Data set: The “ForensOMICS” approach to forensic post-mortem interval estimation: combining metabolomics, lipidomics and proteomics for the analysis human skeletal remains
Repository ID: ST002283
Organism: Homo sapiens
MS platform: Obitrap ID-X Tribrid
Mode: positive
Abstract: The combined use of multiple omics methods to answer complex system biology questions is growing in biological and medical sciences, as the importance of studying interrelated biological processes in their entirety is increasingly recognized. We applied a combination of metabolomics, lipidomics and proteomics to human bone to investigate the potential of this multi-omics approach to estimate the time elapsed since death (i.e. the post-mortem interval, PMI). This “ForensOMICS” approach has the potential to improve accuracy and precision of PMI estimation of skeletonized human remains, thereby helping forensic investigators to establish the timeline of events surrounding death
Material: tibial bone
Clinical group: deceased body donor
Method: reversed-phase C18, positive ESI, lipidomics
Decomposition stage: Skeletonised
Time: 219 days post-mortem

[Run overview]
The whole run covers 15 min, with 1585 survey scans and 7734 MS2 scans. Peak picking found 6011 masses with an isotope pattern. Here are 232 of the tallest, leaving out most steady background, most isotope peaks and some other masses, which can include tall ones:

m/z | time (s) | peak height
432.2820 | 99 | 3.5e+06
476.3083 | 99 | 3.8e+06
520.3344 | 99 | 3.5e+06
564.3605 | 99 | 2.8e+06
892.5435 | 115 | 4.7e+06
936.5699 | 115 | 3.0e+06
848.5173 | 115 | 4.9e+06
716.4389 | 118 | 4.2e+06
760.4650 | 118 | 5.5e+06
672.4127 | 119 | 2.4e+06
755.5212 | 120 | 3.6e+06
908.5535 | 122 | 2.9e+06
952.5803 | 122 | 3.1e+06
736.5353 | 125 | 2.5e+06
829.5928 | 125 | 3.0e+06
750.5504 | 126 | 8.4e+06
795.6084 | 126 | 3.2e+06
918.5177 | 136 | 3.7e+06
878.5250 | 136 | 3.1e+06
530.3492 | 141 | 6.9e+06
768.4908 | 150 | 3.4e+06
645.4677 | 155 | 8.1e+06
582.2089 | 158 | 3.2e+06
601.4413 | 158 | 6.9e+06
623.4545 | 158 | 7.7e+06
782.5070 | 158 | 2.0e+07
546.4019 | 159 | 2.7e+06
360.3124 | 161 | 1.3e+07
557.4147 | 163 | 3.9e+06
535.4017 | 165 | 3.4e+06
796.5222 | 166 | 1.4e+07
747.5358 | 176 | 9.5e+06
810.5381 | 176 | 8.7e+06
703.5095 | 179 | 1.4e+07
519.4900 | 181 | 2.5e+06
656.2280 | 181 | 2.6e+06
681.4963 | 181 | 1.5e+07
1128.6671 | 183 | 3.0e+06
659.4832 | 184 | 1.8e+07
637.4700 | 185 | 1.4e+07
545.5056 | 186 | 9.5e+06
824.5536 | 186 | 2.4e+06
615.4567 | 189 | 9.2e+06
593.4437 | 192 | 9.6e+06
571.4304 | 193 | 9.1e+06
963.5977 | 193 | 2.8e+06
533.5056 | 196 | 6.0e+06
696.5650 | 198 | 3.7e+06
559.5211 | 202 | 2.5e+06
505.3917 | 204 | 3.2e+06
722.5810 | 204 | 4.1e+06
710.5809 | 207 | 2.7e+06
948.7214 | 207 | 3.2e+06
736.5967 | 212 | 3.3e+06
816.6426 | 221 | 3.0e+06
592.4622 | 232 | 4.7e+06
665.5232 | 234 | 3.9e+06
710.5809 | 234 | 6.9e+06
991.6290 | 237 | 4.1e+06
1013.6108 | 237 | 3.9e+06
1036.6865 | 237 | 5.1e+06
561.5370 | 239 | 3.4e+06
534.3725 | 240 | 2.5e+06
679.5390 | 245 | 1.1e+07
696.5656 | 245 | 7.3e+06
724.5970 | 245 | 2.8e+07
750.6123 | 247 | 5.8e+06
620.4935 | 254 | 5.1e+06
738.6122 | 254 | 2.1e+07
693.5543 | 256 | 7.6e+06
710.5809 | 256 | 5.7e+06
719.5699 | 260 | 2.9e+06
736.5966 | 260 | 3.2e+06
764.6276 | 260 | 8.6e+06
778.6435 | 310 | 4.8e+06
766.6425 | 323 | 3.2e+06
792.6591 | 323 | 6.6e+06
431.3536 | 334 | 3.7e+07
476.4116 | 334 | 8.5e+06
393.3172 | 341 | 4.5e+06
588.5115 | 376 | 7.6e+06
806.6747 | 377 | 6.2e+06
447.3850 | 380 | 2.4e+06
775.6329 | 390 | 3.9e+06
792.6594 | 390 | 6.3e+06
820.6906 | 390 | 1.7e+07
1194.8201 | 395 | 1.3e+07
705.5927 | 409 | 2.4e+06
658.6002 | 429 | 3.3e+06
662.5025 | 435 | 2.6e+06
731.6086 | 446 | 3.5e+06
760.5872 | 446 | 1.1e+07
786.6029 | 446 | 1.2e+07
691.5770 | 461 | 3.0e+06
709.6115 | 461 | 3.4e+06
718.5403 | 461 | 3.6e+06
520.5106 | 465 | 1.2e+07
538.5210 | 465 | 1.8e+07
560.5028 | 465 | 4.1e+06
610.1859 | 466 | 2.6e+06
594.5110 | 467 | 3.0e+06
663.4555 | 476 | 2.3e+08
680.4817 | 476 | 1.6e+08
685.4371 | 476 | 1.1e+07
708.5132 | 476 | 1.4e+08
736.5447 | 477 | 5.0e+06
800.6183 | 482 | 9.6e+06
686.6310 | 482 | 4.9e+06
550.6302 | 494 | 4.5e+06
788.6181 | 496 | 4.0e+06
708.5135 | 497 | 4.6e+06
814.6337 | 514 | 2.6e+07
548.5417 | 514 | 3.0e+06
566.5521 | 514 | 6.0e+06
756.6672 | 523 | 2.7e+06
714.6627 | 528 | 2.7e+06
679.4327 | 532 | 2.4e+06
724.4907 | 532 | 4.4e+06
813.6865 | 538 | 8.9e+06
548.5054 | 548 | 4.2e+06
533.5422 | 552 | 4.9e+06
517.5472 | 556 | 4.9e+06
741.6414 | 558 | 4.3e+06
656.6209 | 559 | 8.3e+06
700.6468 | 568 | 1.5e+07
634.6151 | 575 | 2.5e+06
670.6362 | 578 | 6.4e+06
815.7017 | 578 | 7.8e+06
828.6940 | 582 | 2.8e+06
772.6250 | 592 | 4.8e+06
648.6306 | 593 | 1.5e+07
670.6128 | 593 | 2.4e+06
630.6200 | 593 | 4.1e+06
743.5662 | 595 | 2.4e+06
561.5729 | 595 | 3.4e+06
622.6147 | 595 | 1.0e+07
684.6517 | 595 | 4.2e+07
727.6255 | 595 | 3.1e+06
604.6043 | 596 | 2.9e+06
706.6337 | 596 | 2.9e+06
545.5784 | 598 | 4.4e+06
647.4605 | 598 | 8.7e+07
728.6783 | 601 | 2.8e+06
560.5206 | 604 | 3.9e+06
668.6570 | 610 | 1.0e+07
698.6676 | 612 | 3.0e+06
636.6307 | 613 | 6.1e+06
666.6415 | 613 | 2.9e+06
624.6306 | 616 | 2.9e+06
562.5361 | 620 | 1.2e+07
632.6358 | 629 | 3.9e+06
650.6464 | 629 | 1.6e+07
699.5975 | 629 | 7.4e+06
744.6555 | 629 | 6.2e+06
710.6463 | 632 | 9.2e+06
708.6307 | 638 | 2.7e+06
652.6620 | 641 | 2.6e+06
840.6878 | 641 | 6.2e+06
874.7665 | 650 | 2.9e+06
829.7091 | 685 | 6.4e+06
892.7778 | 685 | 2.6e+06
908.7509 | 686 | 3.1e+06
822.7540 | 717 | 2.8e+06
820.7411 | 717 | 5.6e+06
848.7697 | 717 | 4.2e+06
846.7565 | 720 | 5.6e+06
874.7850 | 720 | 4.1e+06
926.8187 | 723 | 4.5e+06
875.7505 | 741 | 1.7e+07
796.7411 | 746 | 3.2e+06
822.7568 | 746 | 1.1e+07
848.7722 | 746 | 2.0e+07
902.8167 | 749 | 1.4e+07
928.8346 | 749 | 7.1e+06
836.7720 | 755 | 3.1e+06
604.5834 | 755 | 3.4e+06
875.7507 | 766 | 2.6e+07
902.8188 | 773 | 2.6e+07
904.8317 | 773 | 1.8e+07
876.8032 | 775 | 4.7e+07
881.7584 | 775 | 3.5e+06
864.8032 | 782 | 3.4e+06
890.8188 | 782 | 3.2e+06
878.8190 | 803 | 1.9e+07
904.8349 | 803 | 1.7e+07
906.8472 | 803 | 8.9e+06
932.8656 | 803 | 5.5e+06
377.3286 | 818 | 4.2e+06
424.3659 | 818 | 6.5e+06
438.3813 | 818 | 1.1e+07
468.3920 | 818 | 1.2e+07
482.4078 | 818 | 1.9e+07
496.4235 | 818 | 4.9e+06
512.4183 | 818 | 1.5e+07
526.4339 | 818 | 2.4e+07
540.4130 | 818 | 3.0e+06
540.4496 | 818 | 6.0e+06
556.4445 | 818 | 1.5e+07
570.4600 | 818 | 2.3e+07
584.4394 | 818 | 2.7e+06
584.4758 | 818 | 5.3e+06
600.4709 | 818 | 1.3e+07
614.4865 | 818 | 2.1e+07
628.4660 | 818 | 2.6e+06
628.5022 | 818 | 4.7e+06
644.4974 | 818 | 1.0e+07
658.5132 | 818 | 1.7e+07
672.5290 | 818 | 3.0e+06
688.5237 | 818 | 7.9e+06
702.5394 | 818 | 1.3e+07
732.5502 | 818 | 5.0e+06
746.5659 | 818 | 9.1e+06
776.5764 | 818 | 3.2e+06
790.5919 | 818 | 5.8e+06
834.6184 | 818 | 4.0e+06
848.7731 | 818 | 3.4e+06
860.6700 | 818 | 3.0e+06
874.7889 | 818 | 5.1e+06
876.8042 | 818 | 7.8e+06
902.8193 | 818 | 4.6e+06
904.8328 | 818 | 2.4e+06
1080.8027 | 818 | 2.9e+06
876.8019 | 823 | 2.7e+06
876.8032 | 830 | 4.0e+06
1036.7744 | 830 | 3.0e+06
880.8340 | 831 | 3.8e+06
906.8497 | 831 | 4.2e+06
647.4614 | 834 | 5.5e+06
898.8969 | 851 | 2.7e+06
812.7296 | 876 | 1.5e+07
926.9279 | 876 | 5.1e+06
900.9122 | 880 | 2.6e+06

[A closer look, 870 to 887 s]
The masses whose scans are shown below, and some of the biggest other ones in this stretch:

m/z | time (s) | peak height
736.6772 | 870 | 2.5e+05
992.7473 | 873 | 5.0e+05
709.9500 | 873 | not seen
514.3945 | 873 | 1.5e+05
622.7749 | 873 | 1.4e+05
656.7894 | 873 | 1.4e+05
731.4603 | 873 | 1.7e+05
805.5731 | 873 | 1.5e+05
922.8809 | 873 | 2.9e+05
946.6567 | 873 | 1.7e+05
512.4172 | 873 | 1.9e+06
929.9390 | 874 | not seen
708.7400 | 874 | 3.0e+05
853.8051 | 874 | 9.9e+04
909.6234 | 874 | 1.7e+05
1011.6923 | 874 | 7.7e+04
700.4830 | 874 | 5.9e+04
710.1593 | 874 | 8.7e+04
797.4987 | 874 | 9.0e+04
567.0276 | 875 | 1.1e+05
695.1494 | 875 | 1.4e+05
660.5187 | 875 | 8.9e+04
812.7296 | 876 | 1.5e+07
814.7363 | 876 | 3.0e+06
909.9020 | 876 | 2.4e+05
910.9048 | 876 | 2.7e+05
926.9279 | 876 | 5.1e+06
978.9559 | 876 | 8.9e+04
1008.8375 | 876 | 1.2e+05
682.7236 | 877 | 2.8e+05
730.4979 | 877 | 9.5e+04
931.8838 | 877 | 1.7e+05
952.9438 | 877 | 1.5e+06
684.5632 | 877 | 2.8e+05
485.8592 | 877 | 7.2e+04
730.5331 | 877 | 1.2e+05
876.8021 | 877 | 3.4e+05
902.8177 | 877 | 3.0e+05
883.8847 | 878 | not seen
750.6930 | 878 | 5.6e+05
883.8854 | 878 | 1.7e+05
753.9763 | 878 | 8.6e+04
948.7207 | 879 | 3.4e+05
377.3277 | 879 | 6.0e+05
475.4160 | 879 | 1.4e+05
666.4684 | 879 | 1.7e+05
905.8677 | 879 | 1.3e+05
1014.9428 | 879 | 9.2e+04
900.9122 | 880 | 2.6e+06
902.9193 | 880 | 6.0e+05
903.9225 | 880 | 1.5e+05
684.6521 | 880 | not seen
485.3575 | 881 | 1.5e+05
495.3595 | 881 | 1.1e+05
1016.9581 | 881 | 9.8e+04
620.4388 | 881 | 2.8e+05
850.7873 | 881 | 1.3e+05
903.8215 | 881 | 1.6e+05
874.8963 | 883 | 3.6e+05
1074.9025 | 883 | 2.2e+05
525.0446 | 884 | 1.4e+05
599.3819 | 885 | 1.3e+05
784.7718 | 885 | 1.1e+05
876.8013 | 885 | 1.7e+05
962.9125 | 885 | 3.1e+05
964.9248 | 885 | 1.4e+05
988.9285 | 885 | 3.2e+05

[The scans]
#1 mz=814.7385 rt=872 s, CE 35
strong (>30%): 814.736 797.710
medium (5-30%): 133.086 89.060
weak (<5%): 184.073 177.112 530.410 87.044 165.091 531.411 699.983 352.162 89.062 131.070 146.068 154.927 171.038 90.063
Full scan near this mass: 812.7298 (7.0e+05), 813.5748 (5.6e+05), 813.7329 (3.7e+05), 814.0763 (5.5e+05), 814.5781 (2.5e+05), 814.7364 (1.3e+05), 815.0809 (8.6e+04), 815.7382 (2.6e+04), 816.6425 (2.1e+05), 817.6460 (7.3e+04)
Mass differences fit NH3 to 797.710. By mass alone: 89.060 C4H9O2+. Often a marker: 89.060 (polyethylene glycol unit); isomers are possible. No formula scored well. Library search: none. The spectrum may be mixed.

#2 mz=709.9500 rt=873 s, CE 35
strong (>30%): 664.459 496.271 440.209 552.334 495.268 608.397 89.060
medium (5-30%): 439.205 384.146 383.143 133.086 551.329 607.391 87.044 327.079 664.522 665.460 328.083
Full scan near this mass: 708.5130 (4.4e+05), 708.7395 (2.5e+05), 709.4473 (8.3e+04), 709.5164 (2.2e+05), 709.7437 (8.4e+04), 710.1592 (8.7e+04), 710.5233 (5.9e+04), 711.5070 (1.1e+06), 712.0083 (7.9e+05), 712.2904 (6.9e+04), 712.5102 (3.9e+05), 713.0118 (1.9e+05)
By mass alone: 89.060 C4H9O2+, 87.044 C4H7O2+. Often a marker: 89.060 (polyethylene glycol unit); isomers are possible. No formula scored well. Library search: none.

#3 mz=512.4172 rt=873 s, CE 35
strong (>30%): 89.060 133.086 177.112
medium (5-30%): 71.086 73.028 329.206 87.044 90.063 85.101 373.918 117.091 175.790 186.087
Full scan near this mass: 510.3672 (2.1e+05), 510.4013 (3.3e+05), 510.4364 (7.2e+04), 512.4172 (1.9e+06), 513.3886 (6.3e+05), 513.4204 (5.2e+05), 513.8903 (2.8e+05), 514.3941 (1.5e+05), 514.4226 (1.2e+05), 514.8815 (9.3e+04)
Tentatively Dodecylheptaglycol, CCCCCCCCCCCCOCCOCCOCCOCCOCCOCCOCCO or a related isomer (C26H54O8, [M+NH4]+). Confidence 0.51. Likely class: Organooxygen compounds.
Possible structures for C26H54O8 [M+NH4]+ (probability): Dodecylheptaglycol, CCCCCCCCCCCCOCCOCCOCCOCCOCCOCCOCCO 0.37; something else 0.63
Peaks: 177.112: C8H17O4+; 117.091: C6H13O2+; 89.060: C4H9O2+; 87.044: C4H7O2+; 85.101: C6H13+; 73.028: C3H5O2+; 71.086: C5H11+

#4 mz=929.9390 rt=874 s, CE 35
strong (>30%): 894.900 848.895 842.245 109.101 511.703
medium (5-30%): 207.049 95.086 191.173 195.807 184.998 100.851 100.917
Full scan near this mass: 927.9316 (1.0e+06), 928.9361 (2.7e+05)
Mass differences fit H2O + NH3 to 894.900. By mass alone: 109.101 C8H13+, 95.086 C7H11+. No formula scored well. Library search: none.

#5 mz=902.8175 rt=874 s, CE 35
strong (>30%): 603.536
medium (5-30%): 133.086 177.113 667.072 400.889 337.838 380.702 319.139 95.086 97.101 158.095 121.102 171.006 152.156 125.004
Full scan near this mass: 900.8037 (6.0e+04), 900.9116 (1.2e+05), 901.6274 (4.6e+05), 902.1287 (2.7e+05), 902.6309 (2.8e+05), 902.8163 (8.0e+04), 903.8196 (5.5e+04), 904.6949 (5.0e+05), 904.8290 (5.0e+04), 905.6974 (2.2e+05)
C57H108NO6+; most likely C57H104O6 as [M+NH4]+. No structure assigned. Confidence 0.94. Likely class: Glycerolipids.
Peaks: 603.536: C39H71O4+; 121.102: C9H13+; 97.101: C7H13+; 95.086: C7H11+

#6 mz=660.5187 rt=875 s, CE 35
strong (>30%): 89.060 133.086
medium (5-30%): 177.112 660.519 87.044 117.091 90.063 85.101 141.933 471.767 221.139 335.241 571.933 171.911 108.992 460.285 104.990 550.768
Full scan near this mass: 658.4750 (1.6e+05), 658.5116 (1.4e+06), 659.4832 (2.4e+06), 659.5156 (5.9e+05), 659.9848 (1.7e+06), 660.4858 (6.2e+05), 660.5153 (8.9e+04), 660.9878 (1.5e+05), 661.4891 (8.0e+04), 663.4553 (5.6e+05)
By mass alone: 117.091 C6H13O2+, 89.060 C4H9O2+, 87.044 C4H7O2+, 85.101 C6H13+. Often a marker: 89.060 (polyethylene glycol unit); isomers are possible. No formula scored well. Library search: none. The spectrum may be mixed.

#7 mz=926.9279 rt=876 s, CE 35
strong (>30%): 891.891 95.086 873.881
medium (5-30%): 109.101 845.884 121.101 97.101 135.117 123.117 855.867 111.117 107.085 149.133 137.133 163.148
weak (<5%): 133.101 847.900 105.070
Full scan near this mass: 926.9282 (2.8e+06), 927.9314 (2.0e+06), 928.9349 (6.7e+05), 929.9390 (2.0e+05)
Ion formula probably C62H120NO3+. Confidence 0.61.
Peaks: 891.891: C62H115O2+ loss of H2O + NH3; 873.881: C62H113O+ loss of 2 H2O + NH3; 855.867: C62H111+; 845.884: C61H113+; 163.148: C12H19+; 149.133: C11H17+; 137.133: C10H17+; 135.117: C10H15+; 123.117: C9H15+; 121.101: C9H13+; 111.117: C8H15+; 109.101: C8H13+; 107.085: C8H11+; 97.101: C7H13+; 95.086: C7H11+

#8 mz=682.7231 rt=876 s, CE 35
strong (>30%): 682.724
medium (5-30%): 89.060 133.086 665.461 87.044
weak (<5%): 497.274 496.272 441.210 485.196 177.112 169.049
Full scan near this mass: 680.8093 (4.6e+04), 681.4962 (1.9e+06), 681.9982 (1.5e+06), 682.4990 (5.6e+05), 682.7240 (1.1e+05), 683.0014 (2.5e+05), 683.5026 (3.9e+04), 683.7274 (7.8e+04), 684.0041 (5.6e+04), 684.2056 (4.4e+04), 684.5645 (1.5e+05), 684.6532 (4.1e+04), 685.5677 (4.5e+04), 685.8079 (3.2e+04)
By mass alone: 89.060 C4H9O2+, 87.044 C4H7O2+. Often a marker: 89.060 (polyethylene glycol unit); isomers are possible. No formula scored well. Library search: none. The spectrum may be mixed.

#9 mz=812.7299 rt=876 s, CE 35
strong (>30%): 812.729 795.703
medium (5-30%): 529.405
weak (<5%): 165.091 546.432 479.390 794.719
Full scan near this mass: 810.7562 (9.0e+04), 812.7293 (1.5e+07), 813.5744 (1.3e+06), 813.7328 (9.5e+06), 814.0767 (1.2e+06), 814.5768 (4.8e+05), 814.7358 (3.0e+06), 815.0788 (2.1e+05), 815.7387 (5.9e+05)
Ion formula probably C56H94NO2+. Confidence 0.60.
Peaks: 812.729: C56H94NO2+ (precursor); 795.703: C56H91O2+ loss of NH3; 529.405: C37H53O2+; 165.091: C10H13O2+

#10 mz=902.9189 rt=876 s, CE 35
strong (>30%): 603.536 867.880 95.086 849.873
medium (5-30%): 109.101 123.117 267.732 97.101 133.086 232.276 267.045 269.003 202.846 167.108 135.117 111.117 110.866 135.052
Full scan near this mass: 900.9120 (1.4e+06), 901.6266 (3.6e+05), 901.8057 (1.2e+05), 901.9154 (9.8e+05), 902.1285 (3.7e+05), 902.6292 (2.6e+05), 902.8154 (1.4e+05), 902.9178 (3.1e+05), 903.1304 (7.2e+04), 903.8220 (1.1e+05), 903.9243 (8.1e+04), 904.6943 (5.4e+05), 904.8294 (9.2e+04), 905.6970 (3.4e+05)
Ion formula probably C60H118NO3+. What was isolated is the M+2 isotope of that ion. Confidence 0.63. The spectrum may be mixed.

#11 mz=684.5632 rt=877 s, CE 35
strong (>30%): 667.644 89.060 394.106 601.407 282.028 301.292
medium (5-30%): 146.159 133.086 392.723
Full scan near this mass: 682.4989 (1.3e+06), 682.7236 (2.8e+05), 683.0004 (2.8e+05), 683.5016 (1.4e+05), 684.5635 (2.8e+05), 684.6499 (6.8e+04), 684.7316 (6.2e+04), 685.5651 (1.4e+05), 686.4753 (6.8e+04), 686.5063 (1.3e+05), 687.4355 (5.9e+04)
Ion formula probably C36H78NO10+. Some main peaks are unassigned, so the spectrum may be mixed.

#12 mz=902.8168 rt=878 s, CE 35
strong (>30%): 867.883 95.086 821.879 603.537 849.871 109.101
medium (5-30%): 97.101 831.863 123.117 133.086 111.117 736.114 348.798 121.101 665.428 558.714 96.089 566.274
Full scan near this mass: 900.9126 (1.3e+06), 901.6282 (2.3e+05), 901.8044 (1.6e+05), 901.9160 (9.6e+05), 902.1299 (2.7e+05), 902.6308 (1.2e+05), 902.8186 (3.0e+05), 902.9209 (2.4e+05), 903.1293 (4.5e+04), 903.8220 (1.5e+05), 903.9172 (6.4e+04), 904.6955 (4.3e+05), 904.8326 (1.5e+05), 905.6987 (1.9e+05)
The ion is C57H108NO6+. A better scan would help confirm this. Some main peaks are unassigned, so the spectrum may be mixed. The spectrum may be mixed.

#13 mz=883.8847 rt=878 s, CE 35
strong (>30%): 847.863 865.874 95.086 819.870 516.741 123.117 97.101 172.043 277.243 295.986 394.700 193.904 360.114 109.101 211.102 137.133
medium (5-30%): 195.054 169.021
Ion formula probably C60H115O3+. A better scan would help confirm this.

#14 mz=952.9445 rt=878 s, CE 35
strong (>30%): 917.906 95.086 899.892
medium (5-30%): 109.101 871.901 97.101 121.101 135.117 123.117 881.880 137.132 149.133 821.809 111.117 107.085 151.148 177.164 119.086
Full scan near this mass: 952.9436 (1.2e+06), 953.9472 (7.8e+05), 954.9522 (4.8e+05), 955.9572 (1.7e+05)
Mass differences fit H2O + NH3 to 917.906. By mass alone: 151.148 C11H19+, 149.133 C11H17+, 137.132 C10H17+, 135.117 C10H15+, 123.117 C9H15+, 121.101 C9H13+, 119.086 C9H11+, 111.117 C8H15+, 109.101 C8H13+, 107.085 C8H11+, 97.101 C7H13+, 95.086 C7H11+. No formula scored well. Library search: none.

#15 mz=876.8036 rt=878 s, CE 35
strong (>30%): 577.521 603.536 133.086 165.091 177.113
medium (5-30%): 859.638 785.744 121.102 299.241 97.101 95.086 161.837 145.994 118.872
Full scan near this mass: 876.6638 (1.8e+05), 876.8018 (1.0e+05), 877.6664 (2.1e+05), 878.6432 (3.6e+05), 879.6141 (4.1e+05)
The ion is C55H106NO6+. Confidence 1.00. Likely class: Glycerolipids.
Peaks: 785.744: C55H95NO+•; 603.536: C39H71O4+; 577.521: C37H69O4+; 165.091: C10H13O2+; 121.102: C9H13+; 97.101: C7H13+; 95.086: C7H11+

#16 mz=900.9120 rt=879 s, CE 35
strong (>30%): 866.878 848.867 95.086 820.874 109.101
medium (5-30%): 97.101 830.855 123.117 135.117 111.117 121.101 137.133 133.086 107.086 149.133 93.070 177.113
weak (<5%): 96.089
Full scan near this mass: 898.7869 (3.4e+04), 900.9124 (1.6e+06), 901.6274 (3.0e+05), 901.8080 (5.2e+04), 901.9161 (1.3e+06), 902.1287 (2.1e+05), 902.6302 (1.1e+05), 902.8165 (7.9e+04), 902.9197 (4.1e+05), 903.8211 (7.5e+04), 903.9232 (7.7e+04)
Ion formula probably C60H118NO3+. A better scan would help confirm this.

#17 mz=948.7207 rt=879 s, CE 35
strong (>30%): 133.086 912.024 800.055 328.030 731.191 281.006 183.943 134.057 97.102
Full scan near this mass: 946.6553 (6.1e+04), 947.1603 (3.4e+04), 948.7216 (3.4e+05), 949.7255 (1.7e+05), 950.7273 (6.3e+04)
Ion formula probably C48H102NO16+. A better scan would help confirm this.

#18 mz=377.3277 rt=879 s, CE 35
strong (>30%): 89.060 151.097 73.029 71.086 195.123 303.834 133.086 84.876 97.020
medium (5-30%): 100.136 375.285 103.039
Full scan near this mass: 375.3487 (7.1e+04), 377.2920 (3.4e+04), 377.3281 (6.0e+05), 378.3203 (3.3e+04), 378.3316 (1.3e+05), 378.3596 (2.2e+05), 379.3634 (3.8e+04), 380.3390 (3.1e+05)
Ion formula probably C21H45O5+. Confidence 0.65.
Possible structures for C21H44O5 [M+H]+ (probability): 2-[2-[2-(2-tridecoxyethoxy)ethoxy]ethoxy]ethanol, CCCCCCCCCCCCCOCCOCCOCCOCCO 0.29; something else 0.71
Peaks: 195.123: C8H19O5+ loss of C13H26; 151.097: C6H15O4+; 103.039: C4H7O3+; 73.029: C3H5O2+; 71.086: C5H11+

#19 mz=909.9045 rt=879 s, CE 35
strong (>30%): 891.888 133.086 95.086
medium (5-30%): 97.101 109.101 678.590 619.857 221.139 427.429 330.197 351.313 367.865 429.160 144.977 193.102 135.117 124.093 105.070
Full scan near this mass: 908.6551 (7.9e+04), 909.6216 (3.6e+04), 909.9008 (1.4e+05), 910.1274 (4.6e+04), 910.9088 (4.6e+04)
By mass alone: 135.117 C10H15+, 109.101 C8H13+, 105.070 C8H9+, 97.101 C7H13+, 95.086 C7H11+. No formula scored well. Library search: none.

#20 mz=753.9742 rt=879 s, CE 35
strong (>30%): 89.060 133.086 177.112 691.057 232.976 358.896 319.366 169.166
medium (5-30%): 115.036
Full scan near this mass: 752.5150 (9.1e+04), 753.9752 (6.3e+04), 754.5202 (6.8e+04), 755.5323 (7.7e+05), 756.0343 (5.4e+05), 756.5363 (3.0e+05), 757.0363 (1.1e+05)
By mass alone: 89.060 C4H9O2+. Often a marker: 89.060 (polyethylene glycol unit); isomers are possible. No formula scored well. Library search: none. The spectrum may be mixed.

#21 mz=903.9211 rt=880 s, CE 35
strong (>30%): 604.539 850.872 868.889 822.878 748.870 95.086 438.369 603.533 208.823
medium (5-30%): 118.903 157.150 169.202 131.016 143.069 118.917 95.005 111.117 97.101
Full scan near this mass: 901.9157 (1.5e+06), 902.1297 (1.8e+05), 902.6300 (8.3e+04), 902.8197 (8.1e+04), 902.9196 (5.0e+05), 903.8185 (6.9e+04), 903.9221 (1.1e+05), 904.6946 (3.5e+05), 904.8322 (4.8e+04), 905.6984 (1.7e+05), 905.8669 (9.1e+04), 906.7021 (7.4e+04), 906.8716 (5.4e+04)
By mass alone: 111.117 C8H15+, 97.101 C7H13+, 95.086 C7H11+. No formula scored well. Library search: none.

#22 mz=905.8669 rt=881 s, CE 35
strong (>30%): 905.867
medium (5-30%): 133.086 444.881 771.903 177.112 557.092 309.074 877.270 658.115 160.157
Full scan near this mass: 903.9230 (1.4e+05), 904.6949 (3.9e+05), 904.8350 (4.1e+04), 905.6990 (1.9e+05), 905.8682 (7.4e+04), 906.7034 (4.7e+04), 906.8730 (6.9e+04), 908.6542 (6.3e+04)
Ion formula probably C60H114NaO3+. This ion alone may not settle the call. The spectrum may be mixed.

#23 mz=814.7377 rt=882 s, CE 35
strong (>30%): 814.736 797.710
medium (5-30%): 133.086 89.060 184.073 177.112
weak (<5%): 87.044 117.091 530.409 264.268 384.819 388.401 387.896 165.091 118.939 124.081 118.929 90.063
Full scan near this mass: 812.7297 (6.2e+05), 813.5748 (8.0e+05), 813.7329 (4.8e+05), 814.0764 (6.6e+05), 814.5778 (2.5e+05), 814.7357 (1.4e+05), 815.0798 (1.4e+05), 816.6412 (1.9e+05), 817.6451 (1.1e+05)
Mass differences fit NH3 to 797.710. By mass alone: 117.091 C6H13O2+, 89.060 C4H9O2+, 87.044 C4H7O2+. Often a marker: 89.060 (polyethylene glycol unit); isomers are possible. No formula scored well. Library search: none. The spectrum may be mixed.

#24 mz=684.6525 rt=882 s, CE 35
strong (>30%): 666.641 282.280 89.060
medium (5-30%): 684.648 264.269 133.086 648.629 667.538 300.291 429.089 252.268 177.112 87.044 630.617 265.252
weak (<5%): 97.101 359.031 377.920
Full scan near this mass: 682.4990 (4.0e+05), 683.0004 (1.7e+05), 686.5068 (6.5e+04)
C42H86NO5+; most likely C42H85NO5 as [M+H]+. No structure assigned. Confidence 0.98. Likely class: Sphingolipids.
Peaks: 684.648: C42H86NO5+ (precursor); 666.641: C42H84NO4+ loss of H2O; 648.629: C42H82NO3+ loss of 2 H2O; 630.617: C42H80NO2+ loss of 3 H2O; 300.291: C18H38NO2+; 282.280: C18H36NO+; 265.252: C18H33O+; 264.269: C18H34N+; 252.268: C17H34N+; 97.101: C7H13+; 87.044: C4H7O2+

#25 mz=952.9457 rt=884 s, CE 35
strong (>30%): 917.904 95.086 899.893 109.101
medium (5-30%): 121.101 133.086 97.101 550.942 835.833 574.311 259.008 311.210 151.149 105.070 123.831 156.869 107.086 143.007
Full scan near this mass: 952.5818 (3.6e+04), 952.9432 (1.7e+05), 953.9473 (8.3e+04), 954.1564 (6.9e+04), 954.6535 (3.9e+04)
By mass alone: 151.149 C11H19+, 121.101 C9H13+, 109.101 C8H13+, 107.086 C8H11+, 105.070 C8H9+, 97.101 C7H13+, 95.086 C7H11+. No formula scored well. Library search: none.

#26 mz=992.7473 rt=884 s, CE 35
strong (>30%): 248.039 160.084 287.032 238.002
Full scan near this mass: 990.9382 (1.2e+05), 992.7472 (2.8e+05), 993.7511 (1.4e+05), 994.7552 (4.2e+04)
The ion is C50H106NO17+. A better scan would help confirm this.

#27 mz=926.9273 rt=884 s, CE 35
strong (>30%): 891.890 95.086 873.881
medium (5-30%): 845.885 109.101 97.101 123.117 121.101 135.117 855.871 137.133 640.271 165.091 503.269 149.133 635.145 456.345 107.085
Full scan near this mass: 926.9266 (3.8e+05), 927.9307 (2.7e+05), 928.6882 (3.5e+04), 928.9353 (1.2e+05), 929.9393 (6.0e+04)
Ion formula probably C62H120NO3+. Confidence 0.61.
Peaks: 891.890: C62H115O2+ loss of H2O + NH3; 873.881: C62H113O+ loss of 2 H2O + NH3; 855.871: C62H111+; 845.885: C61H113+; 165.091: C10H13O2+; 149.133: C11H17+; 137.133: C10H17+; 135.117: C10H15+; 123.117: C9H15+; 121.101: C9H13+; 109.101: C8H13+; 107.085: C8H11+; 97.101: C7H13+; 95.086: C7H11+

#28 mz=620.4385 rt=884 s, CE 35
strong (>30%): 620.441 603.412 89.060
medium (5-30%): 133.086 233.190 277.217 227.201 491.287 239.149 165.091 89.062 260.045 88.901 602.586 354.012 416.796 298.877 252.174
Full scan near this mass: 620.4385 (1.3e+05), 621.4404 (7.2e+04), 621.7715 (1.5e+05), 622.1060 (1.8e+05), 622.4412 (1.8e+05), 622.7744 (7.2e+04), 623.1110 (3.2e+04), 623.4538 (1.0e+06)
Mass differences fit NH3 to 603.412. By mass alone: 165.091 C10H13O2+, 89.060 C4H9O2+. Often a marker: 89.060 (polyethylene glycol unit); isomers are possible. No formula scored well. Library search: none.

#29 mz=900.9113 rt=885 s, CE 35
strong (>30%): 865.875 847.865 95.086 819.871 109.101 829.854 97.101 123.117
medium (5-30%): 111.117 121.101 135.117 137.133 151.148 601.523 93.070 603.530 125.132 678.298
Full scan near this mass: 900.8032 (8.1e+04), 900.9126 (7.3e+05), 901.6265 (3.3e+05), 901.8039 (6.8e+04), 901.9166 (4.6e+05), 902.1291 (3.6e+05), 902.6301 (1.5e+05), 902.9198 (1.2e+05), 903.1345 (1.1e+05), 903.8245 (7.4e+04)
Appears at about the same time as scan 22, and the two masses fit one molecule, C60H114O3, as [M+Na]+ there and [M+NH4]+ here. That would make the ion C60H118NO3+.
Peaks: 865.875: C60H113O2+ loss of H2O + NH3; 847.865: C60H111O+ loss of 2 H2O + NH3; 829.854: C60H109+; 819.871: C59H111+; 151.148: C11H19+; 137.133: C10H17+; 135.117: C10H15+; 125.132: C9H17+; 123.117: C9H15+; 121.101: C9H13+; 111.117: C8H15+; 109.101: C8H13+; 97.101: C7H13+; 95.086: C7H11+; 93.070: C7H9+

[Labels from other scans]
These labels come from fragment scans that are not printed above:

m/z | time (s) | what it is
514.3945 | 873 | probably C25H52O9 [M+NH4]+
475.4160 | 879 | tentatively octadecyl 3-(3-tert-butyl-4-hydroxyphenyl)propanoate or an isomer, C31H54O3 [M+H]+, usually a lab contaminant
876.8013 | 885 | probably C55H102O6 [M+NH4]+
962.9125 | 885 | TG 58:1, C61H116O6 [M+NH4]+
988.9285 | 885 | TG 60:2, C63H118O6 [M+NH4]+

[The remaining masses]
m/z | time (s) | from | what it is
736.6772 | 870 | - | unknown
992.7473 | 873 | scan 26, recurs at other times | probably C50H106NO17+ (perhaps background, or a peak's tail)
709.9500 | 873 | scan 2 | unknown
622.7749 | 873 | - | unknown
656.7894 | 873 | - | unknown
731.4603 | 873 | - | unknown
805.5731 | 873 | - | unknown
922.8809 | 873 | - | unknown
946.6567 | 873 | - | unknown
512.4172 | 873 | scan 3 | tentatively Dodecylheptaglycol or an isomer, C26H54O8 [M+NH4]+, usually a lab contaminant
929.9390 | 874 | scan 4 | unknown
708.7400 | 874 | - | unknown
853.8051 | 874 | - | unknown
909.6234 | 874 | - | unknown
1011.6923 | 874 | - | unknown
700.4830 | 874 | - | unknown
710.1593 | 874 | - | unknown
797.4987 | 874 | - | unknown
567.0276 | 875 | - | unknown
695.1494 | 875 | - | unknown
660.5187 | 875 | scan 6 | unknown
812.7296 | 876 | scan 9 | tentatively C56H94NO2+
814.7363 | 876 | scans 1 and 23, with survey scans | probably an isotope peak of 812.7296
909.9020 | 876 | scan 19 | unknown
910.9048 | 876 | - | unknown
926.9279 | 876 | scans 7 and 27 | tentatively C62H120NO3+
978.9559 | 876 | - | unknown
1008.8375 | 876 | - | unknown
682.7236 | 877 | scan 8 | unknown
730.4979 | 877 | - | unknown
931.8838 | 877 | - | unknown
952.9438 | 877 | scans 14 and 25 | unknown
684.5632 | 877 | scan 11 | tentatively C36H78NO10+ (the spectrum may be mixed)
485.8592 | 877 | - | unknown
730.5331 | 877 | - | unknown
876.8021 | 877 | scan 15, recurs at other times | C55H106NO6+ (perhaps background, or a peak's tail)
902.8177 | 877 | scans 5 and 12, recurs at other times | probably C57H104O6 [M+NH4]+ (perhaps background, or a peak's tail)
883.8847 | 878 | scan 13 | tentatively C60H115O3+ (not in the survey scan, so doubtful)
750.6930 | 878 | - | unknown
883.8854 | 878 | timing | probably [M+H]+ of the molecule that gives 905.8677 (tentatively C60H114O3)
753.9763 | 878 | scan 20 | unknown
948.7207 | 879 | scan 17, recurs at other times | tentatively C48H102NO16+ (perhaps background, or a peak's tail)
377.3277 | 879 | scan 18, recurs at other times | tentatively C21H45O5+ (perhaps background, or a peak's tail)
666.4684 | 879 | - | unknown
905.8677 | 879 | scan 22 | tentatively C60H114NaO3+ (the spectrum may be mixed), which with 883.8854 and 900.9122 fits [M+Na]+ of C60H114O3
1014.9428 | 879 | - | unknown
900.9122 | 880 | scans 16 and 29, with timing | probably [M+NH4]+ of the molecule that gives 905.8677 (tentatively C60H114O3)
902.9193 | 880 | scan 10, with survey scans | probably an isotope peak of 900.9122
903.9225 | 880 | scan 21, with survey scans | probably an isotope peak of 900.9122
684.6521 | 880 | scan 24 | probably C42H85NO5 [M+H]+ (not in the survey scan, so doubtful)
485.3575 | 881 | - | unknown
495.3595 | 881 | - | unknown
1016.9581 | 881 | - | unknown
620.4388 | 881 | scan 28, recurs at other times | unknown (perhaps background, or a peak's tail)
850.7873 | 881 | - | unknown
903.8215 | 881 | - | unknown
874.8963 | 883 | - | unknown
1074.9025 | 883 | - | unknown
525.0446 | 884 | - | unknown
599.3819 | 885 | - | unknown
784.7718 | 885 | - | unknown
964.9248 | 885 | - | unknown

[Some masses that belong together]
- At 879 s, 3 masses probably come from one molecule, C60H114O3: 905.8677 [M+Na]+, 883.8854 [M+H]+ and 900.9122 [M+NH4]+.